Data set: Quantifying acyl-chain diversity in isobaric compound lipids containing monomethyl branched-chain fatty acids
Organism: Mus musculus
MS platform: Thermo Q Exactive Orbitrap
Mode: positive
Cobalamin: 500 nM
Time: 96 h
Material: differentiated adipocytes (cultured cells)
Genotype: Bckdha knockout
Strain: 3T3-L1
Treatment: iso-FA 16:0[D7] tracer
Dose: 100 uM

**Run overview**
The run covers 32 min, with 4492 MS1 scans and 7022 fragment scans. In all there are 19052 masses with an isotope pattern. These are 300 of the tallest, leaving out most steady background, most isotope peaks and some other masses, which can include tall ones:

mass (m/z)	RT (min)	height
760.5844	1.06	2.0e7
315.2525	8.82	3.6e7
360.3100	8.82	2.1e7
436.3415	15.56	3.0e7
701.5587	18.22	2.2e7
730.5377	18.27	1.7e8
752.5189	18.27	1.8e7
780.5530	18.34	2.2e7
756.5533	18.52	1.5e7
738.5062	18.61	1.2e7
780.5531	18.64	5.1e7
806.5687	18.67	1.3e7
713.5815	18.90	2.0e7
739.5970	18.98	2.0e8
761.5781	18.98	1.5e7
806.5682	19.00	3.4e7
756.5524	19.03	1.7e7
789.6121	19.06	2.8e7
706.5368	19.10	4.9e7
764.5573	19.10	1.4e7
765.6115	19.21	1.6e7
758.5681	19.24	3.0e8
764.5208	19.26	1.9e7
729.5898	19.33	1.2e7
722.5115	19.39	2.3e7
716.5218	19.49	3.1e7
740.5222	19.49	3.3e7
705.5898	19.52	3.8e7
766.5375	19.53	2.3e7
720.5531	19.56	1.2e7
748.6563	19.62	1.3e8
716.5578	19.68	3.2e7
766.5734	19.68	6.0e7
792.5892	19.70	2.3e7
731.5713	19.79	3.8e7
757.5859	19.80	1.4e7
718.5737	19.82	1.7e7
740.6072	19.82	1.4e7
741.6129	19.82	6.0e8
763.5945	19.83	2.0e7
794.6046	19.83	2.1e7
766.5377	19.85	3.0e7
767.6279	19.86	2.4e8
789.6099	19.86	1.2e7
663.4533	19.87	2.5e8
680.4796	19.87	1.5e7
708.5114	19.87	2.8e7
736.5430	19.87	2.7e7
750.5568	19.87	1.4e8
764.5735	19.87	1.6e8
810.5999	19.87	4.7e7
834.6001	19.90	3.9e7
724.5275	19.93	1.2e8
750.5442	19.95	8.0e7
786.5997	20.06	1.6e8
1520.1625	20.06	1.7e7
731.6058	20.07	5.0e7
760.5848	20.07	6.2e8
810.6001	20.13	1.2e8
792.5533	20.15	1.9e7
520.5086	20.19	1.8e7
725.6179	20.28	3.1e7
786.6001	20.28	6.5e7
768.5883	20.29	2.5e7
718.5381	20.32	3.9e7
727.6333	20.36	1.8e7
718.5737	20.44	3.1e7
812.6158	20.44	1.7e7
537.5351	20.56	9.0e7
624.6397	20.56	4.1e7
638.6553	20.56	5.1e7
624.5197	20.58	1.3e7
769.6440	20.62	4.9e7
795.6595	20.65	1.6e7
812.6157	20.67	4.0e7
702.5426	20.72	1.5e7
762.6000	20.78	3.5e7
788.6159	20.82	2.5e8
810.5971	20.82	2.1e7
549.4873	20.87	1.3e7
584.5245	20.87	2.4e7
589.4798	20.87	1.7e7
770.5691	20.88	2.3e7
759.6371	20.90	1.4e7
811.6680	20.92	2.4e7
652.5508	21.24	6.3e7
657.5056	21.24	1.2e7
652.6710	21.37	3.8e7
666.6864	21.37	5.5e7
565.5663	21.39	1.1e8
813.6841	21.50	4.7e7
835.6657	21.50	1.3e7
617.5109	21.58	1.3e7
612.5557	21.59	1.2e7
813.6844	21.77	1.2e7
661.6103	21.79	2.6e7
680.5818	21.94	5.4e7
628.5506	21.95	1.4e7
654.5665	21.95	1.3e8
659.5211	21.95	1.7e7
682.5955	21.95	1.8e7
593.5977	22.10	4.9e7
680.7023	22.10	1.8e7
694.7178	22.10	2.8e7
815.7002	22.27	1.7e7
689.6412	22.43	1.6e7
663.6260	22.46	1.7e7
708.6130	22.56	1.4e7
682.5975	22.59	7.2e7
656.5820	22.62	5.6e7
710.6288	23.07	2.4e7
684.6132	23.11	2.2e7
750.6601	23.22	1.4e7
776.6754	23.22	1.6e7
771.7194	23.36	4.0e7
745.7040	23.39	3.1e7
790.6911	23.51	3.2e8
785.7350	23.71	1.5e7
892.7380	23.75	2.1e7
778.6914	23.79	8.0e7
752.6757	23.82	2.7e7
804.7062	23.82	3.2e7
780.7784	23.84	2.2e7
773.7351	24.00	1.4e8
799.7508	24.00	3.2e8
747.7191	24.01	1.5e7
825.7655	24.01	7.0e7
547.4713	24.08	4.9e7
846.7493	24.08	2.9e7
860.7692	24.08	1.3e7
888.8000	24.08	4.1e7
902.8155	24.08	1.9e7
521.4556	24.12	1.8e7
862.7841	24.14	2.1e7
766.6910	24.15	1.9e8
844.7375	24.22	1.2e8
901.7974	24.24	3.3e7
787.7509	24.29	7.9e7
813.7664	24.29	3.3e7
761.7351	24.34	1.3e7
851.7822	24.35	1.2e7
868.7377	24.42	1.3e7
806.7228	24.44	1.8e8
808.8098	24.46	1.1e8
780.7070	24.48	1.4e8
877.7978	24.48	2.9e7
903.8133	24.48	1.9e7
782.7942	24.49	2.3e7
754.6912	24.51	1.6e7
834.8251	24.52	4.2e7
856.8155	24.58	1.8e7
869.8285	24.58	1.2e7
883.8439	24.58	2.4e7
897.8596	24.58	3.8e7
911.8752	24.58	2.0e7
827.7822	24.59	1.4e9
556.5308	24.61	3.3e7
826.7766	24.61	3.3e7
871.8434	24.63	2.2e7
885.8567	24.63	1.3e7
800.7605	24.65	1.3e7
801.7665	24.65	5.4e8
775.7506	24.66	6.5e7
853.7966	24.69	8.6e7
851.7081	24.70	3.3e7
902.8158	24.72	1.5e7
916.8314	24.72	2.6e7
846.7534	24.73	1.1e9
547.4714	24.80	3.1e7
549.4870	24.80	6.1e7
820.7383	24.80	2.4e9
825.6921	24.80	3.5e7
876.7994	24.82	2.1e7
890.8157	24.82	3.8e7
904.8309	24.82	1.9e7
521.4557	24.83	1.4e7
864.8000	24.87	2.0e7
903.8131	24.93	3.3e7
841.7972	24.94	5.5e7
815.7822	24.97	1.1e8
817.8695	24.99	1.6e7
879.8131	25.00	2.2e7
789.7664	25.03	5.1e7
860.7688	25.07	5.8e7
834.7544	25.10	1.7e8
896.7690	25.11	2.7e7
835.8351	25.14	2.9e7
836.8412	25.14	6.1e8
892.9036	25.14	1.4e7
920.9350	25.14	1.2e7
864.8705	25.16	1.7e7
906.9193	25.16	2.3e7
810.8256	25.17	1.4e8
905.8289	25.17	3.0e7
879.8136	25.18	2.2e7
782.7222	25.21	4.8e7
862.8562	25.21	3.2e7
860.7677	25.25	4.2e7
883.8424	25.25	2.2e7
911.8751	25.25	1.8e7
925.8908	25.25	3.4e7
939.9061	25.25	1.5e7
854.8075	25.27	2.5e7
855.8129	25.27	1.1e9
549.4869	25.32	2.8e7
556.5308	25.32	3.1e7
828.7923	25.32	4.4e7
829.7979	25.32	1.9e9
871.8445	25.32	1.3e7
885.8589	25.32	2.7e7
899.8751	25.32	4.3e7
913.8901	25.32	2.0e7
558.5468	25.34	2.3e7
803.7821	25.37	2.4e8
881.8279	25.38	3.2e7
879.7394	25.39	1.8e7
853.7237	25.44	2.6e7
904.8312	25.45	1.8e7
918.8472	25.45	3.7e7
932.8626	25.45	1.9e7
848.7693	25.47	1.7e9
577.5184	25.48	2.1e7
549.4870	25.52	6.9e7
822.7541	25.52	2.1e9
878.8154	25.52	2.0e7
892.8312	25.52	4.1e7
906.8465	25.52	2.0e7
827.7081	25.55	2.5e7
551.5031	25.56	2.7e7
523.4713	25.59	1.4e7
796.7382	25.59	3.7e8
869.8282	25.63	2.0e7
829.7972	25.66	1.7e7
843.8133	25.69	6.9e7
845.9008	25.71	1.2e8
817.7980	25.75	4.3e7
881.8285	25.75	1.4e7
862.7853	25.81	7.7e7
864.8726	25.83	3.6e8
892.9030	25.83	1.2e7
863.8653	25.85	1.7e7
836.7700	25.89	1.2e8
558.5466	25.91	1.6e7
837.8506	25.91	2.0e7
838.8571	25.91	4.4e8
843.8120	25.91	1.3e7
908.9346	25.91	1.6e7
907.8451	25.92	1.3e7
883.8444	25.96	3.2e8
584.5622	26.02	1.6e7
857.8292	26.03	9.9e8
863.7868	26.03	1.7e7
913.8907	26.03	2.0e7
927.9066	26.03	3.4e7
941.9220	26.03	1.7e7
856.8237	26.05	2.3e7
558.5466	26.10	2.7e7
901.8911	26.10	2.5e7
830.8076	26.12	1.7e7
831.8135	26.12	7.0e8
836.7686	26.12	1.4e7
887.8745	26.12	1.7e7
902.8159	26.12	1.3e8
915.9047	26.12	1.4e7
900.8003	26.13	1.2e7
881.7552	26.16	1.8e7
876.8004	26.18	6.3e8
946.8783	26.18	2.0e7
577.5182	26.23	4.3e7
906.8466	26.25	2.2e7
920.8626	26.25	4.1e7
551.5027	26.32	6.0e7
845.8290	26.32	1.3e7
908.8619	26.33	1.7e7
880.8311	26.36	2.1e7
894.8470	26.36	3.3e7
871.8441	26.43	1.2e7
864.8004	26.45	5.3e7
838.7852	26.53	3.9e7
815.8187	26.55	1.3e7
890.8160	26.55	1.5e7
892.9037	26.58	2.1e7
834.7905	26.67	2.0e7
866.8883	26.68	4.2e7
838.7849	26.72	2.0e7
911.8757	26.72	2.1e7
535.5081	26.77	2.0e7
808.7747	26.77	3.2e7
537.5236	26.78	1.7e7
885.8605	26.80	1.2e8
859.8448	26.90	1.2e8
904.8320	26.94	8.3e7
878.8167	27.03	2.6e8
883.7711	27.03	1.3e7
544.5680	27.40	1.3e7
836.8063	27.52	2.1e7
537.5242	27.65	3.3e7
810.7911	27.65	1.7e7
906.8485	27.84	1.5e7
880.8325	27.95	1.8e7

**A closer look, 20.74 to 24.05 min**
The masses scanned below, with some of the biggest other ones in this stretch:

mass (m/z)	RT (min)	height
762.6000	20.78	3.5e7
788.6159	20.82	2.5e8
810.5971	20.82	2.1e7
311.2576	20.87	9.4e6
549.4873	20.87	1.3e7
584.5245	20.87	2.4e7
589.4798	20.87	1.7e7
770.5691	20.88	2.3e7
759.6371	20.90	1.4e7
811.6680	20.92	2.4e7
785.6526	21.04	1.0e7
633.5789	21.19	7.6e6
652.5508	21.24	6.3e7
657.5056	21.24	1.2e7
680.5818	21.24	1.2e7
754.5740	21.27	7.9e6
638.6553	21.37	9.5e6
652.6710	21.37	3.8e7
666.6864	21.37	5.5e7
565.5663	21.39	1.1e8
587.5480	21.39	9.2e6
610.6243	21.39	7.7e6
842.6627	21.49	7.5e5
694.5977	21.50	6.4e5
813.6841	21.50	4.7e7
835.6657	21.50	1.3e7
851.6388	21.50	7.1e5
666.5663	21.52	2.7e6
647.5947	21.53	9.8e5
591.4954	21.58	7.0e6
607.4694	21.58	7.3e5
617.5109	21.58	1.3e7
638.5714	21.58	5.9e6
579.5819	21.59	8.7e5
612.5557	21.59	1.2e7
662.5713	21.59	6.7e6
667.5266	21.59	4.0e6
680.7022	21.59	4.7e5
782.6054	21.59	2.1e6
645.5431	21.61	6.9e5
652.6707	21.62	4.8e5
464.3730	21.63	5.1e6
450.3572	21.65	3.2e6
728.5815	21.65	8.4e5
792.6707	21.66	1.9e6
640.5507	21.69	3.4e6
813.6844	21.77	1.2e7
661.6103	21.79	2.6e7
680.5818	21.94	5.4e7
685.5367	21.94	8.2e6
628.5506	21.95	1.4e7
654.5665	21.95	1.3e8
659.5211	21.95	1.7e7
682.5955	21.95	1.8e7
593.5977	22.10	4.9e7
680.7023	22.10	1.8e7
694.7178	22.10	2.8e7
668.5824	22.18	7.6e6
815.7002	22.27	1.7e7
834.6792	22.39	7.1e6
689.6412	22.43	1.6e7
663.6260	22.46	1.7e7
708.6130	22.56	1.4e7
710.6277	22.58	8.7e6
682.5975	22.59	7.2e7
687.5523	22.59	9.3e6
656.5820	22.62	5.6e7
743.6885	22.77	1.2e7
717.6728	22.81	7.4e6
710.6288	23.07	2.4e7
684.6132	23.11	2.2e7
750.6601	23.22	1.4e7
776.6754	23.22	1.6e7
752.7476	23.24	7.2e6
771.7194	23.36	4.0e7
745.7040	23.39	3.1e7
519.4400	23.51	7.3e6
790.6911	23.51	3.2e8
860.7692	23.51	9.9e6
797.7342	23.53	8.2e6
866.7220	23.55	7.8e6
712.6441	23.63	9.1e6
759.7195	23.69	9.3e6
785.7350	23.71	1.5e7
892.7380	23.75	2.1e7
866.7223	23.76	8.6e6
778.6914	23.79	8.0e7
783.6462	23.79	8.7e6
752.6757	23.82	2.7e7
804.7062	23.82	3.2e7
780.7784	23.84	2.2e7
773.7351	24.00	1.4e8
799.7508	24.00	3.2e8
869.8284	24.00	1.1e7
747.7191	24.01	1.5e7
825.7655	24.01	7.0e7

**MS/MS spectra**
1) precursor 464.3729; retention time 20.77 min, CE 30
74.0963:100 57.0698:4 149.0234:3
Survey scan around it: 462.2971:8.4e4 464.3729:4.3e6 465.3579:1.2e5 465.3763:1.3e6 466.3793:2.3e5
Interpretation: Tentative composition C28H50NO4+.
Peak assignments:
m/z 74.0963 C4H12N+

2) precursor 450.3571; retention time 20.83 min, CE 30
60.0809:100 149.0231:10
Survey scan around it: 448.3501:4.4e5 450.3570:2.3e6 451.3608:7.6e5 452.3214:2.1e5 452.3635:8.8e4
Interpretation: Ion formula C27H48NO4+; adduct and structure open.
Peak assignments:
m/z 60.0809 C3H10N+
m/z 149.0231 C8H5O3+

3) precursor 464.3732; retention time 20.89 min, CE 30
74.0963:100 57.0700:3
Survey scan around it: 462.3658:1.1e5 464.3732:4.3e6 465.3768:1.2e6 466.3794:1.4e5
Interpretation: Tentative composition C28H50NO4+.
Peak assignments:
m/z 74.0963 C4H12N+

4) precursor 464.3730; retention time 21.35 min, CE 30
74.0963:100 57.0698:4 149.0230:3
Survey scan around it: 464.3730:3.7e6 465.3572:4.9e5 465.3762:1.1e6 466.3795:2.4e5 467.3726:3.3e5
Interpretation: Tentative composition C28H50NO4+.
Peak assignments:
m/z 74.0963 C4H12N+

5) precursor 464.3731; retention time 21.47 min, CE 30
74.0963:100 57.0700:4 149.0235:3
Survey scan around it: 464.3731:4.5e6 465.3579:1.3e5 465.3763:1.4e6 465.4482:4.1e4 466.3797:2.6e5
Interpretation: Tentative composition C28H50NO4+.
Peak assignments:
m/z 57.0700 C4H9+
m/z 74.0963 C4H12N+

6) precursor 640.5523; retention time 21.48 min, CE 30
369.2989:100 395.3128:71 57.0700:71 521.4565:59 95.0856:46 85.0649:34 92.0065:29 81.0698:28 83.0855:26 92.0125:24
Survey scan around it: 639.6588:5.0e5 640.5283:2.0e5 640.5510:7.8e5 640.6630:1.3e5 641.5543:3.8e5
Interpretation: Low-mass fragments fit 95.0856 C7H11+, 85.0649 C5H9O+, 83.0855 C6H11+, 81.0698 C6H9+, 57.0700 C4H9+.

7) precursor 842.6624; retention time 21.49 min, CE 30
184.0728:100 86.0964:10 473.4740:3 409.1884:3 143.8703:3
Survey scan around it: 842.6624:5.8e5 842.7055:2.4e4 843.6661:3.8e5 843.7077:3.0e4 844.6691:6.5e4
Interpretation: PC 40:2, C48H92NO8P, [M+H]+; phosphatidylcholine by its class-specific fragments.
Peak assignments:
m/z 86.0964 C5H12N+
m/z 184.0728 C5H15NO4P+

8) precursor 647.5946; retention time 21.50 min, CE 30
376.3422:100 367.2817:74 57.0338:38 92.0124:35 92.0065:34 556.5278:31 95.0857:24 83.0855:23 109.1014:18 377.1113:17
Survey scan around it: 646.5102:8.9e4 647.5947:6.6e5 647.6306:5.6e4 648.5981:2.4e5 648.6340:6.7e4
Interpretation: Low-mass fragments fit 109.1014 C8H13+, 95.0857 C7H11+, 83.0855 C6H11+, 57.0338 C3H5O+.

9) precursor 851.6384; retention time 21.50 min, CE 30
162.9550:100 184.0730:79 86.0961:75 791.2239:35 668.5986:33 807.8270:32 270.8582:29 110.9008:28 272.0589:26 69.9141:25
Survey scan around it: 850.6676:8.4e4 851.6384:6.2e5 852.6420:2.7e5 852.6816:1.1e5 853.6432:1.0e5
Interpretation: Lipid SM 42:2;O2 (C47H93N2O6P, [M+K]+); chains and positions are not fixed. This ion alone may not settle the call.
Peak assignments:
m/z 86.0961 C5H12N+
m/z 162.9550 C2H5KO4P+

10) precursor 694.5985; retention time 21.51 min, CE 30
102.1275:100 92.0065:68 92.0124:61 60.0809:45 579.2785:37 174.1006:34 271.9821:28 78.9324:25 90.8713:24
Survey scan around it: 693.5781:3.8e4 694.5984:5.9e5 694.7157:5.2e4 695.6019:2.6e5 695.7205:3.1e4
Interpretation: Tentative composition C42H80NO6+. A better scan would help confirm this. Much of the strong signal is not assigned to this ion.

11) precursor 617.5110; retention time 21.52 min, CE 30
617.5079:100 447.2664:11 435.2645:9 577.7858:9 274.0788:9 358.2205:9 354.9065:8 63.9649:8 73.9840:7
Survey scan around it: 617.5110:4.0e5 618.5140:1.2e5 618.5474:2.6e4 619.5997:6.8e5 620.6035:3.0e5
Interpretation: Ion formula C37H70NaO5+; adduct and structure open. This ion alone may not settle the call.

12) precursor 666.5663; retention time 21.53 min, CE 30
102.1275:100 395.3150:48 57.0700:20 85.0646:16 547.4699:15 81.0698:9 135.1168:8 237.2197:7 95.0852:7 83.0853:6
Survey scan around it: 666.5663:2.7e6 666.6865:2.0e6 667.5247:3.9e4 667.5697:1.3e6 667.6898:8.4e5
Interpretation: Ion formula C40H76NO6+; adduct and structure open. Likely class: Glycerolipids.
Peak assignments:
m/z 57.0700 C4H9+
m/z 81.0698 C6H9+
m/z 83.0853 C6H11+
m/z 85.0646 C5H9O+
m/z 95.0852 C7H11+
m/z 135.1168 C10H15+
m/z 237.2197 C16H29O+
m/z 395.3150 C24H43O4+
m/z 547.4699 C35H63O4+

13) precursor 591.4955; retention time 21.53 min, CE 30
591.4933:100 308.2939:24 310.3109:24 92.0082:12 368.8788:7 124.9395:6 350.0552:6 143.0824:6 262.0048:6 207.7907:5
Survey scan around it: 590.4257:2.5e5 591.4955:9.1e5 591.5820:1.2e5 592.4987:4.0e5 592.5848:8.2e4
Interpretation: Ion formula C35H68NaO5+; adduct and structure open. This ion alone may not settle the call.

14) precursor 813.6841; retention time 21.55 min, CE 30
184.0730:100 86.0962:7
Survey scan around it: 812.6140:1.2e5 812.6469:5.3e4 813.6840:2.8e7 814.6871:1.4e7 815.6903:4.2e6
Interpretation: Elutes with scan 9, and together they fit one molecule, C47H93N2O6P, as [M+K]+ there and [M+H]+ here. Level 3: SM 42:2;O2 | C47H93N2O6P | [M+H]+.
Peak assignments:
m/z 86.0962 C5H12N+
m/z 184.0730 C5H15NO4P+

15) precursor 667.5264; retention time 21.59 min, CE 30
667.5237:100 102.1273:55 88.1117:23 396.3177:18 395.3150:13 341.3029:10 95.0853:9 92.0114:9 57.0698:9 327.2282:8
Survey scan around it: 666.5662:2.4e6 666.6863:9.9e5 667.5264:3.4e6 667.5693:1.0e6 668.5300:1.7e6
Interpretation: Ion formula C41H72NaO5+; adduct and structure open. This ion alone may not settle the call.

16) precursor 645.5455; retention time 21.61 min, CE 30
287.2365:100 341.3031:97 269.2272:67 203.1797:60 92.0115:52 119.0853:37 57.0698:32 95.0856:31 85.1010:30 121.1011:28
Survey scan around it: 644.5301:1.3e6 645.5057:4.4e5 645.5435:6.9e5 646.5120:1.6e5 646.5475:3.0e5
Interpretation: Comes out with scan 15, and the two masses fit one molecule, C41H72O5, as [M+Na]+ there and [M+H]+ here. So this ion is probably C41H73O5+.
Peak assignments:
m/z 57.0698 C4H9+
m/z 85.1010 C6H13+
m/z 95.0856 C7H11+
m/z 119.0853 C9H11+
m/z 121.1011 C9H13+
m/z 203.1797 C15H23+
m/z 287.2365 C20H31O+
m/z 341.3031 C21H41O3+

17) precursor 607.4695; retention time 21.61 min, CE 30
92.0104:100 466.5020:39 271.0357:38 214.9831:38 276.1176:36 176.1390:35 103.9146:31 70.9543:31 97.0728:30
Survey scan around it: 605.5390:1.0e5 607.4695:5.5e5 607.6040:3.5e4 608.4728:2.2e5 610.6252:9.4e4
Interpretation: Ion formula C35H68KO5+; adduct and structure open. This ion alone may not settle the call.

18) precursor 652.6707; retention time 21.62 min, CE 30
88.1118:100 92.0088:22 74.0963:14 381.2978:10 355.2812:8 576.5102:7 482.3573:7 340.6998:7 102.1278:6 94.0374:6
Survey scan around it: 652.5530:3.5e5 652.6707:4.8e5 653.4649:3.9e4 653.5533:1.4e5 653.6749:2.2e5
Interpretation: Low-mass fragments fit 102.1278 C6H16N+, 88.1118 C5H14N+, 74.0963 C4H12N+. Formula candidates: C41H86N3O2+ 0.19.

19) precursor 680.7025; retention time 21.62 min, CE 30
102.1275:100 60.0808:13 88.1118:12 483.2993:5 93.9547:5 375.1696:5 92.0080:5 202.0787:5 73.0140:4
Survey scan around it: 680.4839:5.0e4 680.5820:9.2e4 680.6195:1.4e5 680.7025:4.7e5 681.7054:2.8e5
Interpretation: Low-mass fragments fit 102.1275 C6H16N+, 88.1118 C5H14N+, 60.0808 C3H10N+. Formula candidates: C43H90N3O2+ 0.24.

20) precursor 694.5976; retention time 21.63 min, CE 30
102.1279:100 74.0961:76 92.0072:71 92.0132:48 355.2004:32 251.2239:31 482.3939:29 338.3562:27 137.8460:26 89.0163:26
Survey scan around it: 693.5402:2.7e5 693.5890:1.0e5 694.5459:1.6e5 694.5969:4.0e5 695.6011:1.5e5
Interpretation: Tentative composition C42H80NO6+. A better scan would help confirm this.

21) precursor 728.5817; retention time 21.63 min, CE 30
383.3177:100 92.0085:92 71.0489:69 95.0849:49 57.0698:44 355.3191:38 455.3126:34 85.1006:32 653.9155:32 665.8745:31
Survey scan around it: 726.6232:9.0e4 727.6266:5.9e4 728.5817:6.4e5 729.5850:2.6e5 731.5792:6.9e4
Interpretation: Low-mass fragments fit 95.0849 C7H11+, 85.1006 C6H13+, 71.0489 C4H7O+, 57.0698 C4H9+.

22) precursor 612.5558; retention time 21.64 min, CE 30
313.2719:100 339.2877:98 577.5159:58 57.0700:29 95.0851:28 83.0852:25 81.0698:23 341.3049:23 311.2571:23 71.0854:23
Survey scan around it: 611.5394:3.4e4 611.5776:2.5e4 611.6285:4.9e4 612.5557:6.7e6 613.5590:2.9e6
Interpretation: [M+NH4]+ of DG 16:0_18:1, C37H70O5 (rule-based lipid annotation).
Peak assignments:
m/z 57.0700 C4H9+
m/z 71.0854 C5H11+
m/z 81.0698 C6H9+
m/z 83.0852 C6H11+
m/z 95.0851 C7H11+
m/z 311.2571 C19H35O3+
m/z 313.2719 C19H37O3+
m/z 339.2877 C21H39O3+
m/z 341.3049 C21H41O3+
m/z 577.5159 C37H69O4+ (loss of H2O + NH3)

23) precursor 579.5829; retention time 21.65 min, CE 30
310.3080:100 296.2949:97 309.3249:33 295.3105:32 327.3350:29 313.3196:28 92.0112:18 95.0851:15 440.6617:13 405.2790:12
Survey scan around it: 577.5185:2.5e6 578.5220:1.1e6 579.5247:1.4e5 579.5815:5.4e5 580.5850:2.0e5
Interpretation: Ion formula C37H75N2O2+; adduct and structure open. Likely class: Fatty Acyls.
Peak assignments:
m/z 95.0851 C7H11+
m/z 295.3105 C19H39N2+
m/z 296.2949 C19H38NO+
m/z 309.3249 C20H41N2+
m/z 313.3196 C19H41N2O+

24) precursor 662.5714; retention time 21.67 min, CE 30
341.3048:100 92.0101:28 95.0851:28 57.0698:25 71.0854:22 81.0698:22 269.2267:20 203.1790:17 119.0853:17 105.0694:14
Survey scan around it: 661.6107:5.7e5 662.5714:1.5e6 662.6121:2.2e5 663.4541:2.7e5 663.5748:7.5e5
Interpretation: Appears at about the same time as scan 16, and the two masses fit one molecule, C41H72O5, as [M+H]+ there and [M+NH4]+ here. The ion is then C41H76NO5+.
Peak assignments:
m/z 57.0698 C4H9+
m/z 71.0854 C5H11+
m/z 81.0698 C6H9+
m/z 95.0851 C7H11+
m/z 105.0694 C8H9+
m/z 119.0853 C9H11+
m/z 203.1790 C15H23+
m/z 341.3048 C21H41O3+

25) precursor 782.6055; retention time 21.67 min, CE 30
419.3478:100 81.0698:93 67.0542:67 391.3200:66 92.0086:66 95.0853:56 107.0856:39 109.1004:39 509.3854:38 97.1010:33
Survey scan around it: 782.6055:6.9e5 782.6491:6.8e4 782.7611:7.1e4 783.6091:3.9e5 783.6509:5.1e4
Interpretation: Tentative composition C45H85NO7P+.
Peak assignments:
m/z 67.0542 C5H7+
m/z 81.0698 C6H9+
m/z 95.0853 C7H11+
m/z 97.1010 C7H13+
m/z 107.0856 C8H11+
m/z 109.1004 C8H13+
m/z 391.3200 C25H43O3+

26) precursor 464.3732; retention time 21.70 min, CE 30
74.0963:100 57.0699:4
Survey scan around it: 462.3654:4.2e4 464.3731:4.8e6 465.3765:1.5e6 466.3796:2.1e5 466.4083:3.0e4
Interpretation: Tentative composition C28H50NO4+.
Peak assignments:
m/z 74.0963 C4H12N+

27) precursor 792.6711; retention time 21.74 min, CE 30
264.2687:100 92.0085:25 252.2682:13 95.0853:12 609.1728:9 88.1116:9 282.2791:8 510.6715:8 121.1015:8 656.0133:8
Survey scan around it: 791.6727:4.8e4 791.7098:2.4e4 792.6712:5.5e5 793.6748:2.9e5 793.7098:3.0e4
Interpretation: Tentative composition C48H90NO7+.
Peak assignments:
m/z 88.1116 C5H14N+
m/z 95.0853 C7H11+
m/z 121.1015 C9H13+
m/z 252.2682 C17H34N+
m/z 264.2687 C18H34N+
m/z 282.2791 C18H36NO+

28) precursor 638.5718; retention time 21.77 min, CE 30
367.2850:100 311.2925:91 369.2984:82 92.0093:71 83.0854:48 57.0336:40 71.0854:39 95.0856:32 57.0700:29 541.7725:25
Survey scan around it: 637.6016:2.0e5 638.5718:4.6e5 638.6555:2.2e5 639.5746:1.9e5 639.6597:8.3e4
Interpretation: Tentative composition C39H76NO5+.
Peak assignments:
m/z 57.0336 C3H5O+
m/z 57.0700 C4H9+
m/z 71.0854 C5H11+
m/z 83.0854 C6H11+
m/z 95.0856 C7H11+
m/z 369.2984 C22H41O4+

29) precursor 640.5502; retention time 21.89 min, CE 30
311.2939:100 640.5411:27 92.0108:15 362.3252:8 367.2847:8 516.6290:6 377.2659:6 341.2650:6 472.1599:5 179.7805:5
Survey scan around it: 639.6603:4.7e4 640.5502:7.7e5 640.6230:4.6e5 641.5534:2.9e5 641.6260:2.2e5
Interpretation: Tentative composition C38H74NO6+.
Peak assignments:
m/z 311.2939 C20H39O2+
m/z 362.3252 C20H44NO4+

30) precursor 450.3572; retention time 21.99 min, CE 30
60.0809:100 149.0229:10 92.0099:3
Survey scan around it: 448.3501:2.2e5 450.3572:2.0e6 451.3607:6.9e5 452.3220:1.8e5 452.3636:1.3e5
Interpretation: Ion formula C27H48NO4+; adduct and structure open. A better scan would help confirm this.
Peak assignments:
m/z 60.0809 C3H10N+
m/z 149.0229 C8H5O3+

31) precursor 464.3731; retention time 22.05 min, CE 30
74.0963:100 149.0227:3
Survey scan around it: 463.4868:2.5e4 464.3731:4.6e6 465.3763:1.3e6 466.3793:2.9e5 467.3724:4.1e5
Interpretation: Tentative composition C28H50NO4+.
Peak assignments:
m/z 74.0963 C4H12N+

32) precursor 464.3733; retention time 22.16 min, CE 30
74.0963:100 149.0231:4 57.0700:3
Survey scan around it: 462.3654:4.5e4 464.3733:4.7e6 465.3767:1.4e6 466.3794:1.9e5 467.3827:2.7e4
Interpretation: Tentative composition C28H50NO4+.
Peak assignments:
m/z 74.0963 C4H12N+

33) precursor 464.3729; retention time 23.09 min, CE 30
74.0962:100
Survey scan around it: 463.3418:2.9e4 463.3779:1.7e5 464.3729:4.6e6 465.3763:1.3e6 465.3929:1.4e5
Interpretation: Tentative composition C28H50NO4+.
Peak assignments:
m/z 74.0962 C4H12N+

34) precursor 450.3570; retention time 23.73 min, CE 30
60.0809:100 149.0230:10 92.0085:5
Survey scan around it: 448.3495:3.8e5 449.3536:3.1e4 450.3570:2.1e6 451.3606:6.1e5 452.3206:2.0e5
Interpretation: Ion formula C27H48NO4+; adduct and structure open. A better scan would help confirm this.
Peak assignments:
m/z 60.0809 C3H10N+
m/z 149.0230 C8H5O3+

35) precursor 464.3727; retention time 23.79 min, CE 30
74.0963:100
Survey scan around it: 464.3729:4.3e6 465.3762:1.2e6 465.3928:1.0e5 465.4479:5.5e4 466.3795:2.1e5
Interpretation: Tentative composition C28H50NO4+.
Peak assignments:
m/z 74.0963 C4H12N+

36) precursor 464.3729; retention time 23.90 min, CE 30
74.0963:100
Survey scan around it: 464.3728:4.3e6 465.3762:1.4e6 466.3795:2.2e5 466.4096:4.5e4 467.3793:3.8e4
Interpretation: Tentative composition C28H50NO4+.
Peak assignments:
m/z 74.0963 C4H12N+

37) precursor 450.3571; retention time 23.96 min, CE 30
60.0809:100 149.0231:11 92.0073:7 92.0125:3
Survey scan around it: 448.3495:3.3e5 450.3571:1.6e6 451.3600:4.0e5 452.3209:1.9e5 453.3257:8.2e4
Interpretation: Ion formula C27H48NO4+; adduct and structure open. A better scan would help confirm this.
Peak assignments:
m/z 60.0809 C3H10N+
m/z 149.0231 C8H5O3+

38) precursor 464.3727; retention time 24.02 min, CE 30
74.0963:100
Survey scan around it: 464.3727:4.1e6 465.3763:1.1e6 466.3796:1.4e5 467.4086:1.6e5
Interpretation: Tentative composition C28H50NO4+.
Peak assignments:
m/z 74.0963 C4H12N+

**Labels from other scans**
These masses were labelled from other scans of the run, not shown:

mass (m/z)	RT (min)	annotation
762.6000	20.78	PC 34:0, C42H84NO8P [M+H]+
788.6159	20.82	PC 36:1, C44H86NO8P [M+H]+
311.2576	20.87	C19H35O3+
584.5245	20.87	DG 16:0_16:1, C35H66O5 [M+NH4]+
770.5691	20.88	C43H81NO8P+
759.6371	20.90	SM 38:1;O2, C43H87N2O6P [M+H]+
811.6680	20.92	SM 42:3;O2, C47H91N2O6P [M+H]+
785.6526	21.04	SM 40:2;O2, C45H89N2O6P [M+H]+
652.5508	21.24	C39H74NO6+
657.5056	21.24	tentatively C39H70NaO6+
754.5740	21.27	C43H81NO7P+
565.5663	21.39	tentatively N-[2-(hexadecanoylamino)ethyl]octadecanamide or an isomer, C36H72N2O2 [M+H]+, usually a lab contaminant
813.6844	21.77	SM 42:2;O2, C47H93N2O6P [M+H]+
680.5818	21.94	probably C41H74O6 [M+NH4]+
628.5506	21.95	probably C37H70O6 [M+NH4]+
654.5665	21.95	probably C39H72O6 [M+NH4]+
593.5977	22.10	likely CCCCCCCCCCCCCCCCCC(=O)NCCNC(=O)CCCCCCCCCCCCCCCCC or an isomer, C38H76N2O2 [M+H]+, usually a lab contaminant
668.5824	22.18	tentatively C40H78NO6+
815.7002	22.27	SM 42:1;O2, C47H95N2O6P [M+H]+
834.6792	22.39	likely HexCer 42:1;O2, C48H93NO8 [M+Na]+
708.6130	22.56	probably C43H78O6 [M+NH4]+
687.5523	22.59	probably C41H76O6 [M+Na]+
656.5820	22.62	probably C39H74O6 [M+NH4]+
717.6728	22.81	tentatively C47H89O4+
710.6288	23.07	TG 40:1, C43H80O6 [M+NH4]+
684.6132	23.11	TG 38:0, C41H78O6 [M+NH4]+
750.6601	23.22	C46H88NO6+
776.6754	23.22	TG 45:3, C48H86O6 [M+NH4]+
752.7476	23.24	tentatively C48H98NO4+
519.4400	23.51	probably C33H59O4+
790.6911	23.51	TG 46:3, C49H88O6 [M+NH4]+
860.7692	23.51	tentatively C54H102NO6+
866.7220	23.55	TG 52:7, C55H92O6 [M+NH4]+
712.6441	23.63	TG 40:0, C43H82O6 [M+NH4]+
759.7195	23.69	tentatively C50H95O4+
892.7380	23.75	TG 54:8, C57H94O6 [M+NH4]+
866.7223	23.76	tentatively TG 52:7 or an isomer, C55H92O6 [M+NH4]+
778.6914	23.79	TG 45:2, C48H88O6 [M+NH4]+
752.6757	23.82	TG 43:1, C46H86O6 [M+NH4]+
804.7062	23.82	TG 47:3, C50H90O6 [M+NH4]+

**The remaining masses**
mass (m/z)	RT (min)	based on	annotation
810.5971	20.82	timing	probably [M+Na]+ of the molecule that gives 788.6159 (PC 36:1)
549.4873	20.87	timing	probably [M+H-H2O]+ of the molecule that gives 584.5245 (DG 16:0_16:1)
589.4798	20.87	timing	probably [M+Na]+ of the molecule that gives 584.5245 (DG 16:0_16:1)
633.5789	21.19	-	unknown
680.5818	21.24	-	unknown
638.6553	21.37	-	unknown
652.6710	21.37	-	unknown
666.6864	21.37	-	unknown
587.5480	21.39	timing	probably [M+Na]+ of the molecule that gives 565.5663 (tentatively N-[2-(hexadecanoylamino)ethyl]octadecanamide or an isomer), usually a lab contaminant
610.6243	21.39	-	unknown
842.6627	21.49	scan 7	PC 40:2, C48H92NO8P [M+H]+
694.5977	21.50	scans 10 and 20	tentatively C42H80NO6+ (the spectrum may be mixed)
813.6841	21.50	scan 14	SM 42:2;O2, C47H93N2O6P [M+H]+
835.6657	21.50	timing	probably [M+Na]+ of the molecule that gives 813.6841 (SM 42:2;O2)
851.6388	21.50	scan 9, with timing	probably [M+K]+ of the molecule that gives 813.6841 (SM 42:2;O2)
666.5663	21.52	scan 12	C40H76NO6+
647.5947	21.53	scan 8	unknown
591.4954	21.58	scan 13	probably C35H68NaO5+
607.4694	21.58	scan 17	probably C35H68KO5+
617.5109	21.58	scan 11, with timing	probably [M+Na]+ of the molecule that gives 612.5557 (DG 16:0_18:1)
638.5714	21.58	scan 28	tentatively C39H76NO5+
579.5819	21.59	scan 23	C37H75N2O2+
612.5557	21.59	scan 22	DG 16:0_18:1, C37H70O5 [M+NH4]+
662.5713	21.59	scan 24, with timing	probably [M+NH4]+ of the molecule that gives 645.5431 (C41H72O5)
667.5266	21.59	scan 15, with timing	probably [M+Na]+ of the molecule that gives 645.5431 (C41H72O5)
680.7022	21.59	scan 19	unknown
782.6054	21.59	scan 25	tentatively C45H85NO7P+
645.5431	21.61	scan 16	probably C41H72O5 [M+H]+
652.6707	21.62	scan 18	unknown
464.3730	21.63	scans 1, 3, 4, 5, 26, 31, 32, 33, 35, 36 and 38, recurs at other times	tentatively C28H50NO4+ (perhaps background, or a peak's tail)
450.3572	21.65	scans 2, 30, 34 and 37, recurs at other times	C27H48NO4+ (perhaps background, or a peak's tail)
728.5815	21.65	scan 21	unknown
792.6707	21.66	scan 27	tentatively C48H90NO7+
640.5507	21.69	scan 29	tentatively C38H74NO6+
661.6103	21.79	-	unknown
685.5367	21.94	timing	probably [M+Na]+ of the molecule that gives 680.5818 (C41H74O6)
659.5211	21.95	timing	probably [M+Na]+ of the molecule that gives 654.5665 (C39H72O6)
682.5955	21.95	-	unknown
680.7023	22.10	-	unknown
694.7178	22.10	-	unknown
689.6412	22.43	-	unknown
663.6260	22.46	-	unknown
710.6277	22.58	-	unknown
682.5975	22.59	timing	probably [M+NH4]+ of the molecule that gives 687.5523 (C41H76O6)
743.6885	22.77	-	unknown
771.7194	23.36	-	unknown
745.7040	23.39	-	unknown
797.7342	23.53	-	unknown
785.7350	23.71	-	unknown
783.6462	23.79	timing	probably [M+Na]+ of the molecule that gives 778.6914 (TG 45:2)
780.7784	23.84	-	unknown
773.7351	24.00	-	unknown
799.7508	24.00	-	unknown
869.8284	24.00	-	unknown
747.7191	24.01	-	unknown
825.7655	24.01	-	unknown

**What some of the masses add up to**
- At 20.82 min, 2 masses probably come from one molecule, PC 36:1 (C44H86NO8P): 788.6159 [M+H]+ and 810.5971 [M+Na]+.
- At 20.87 min, 3 masses probably come from one molecule, DG 16:0_16:1 (C35H66O5): 584.5245 [M+NH4]+, 589.4798 [M+Na]+ and 549.4873 [M+H-H2O]+.
- At 21.39 min, 2 masses probably come from one molecule, tentatively N-[2-(hexadecanoylamino)ethyl]octadecanamide or an isomer (C36H72N2O2), usually a lab contaminant: 565.5663 [M+H]+ and 587.5480 [M+Na]+.
- At 21.50 min, 3 masses probably come from one molecule, SM 42:2;O2 (C47H93N2O6P): 813.6841 [M+H]+, 835.6657 [M+Na]+ and 851.6388 [M+K]+.
- At 21.59 min, 2 masses probably come from one molecule, DG 16:0_18:1 (C37H70O5): 612.5557 [M+NH4]+ and 617.5109 [M+Na]+.
- At 21.61 min, 3 masses probably come from one molecule, C41H72O5: 645.5431 [M+H]+, 667.5266 [M+Na]+ and 662.5713 [M+NH4]+.
- At 21.94 min, 2 masses probably come from one molecule, C41H74O6: 680.5818 [M+NH4]+ and 685.5367 [M+Na]+.
- At 21.95 min, 2 masses probably come from one molecule, C39H72O6: 654.5665 [M+NH4]+ and 659.5211 [M+Na]+.
- At 22.59 min, 2 masses probably come from one molecule, C41H76O6: 687.5523 [M+Na]+ and 682.5975 [M+NH4]+.
- At 23.79 min, 2 masses probably come from one molecule, TG 45:2 (C48H88O6): 778.6914 [M+NH4]+ and 783.6462 [M+Na]+.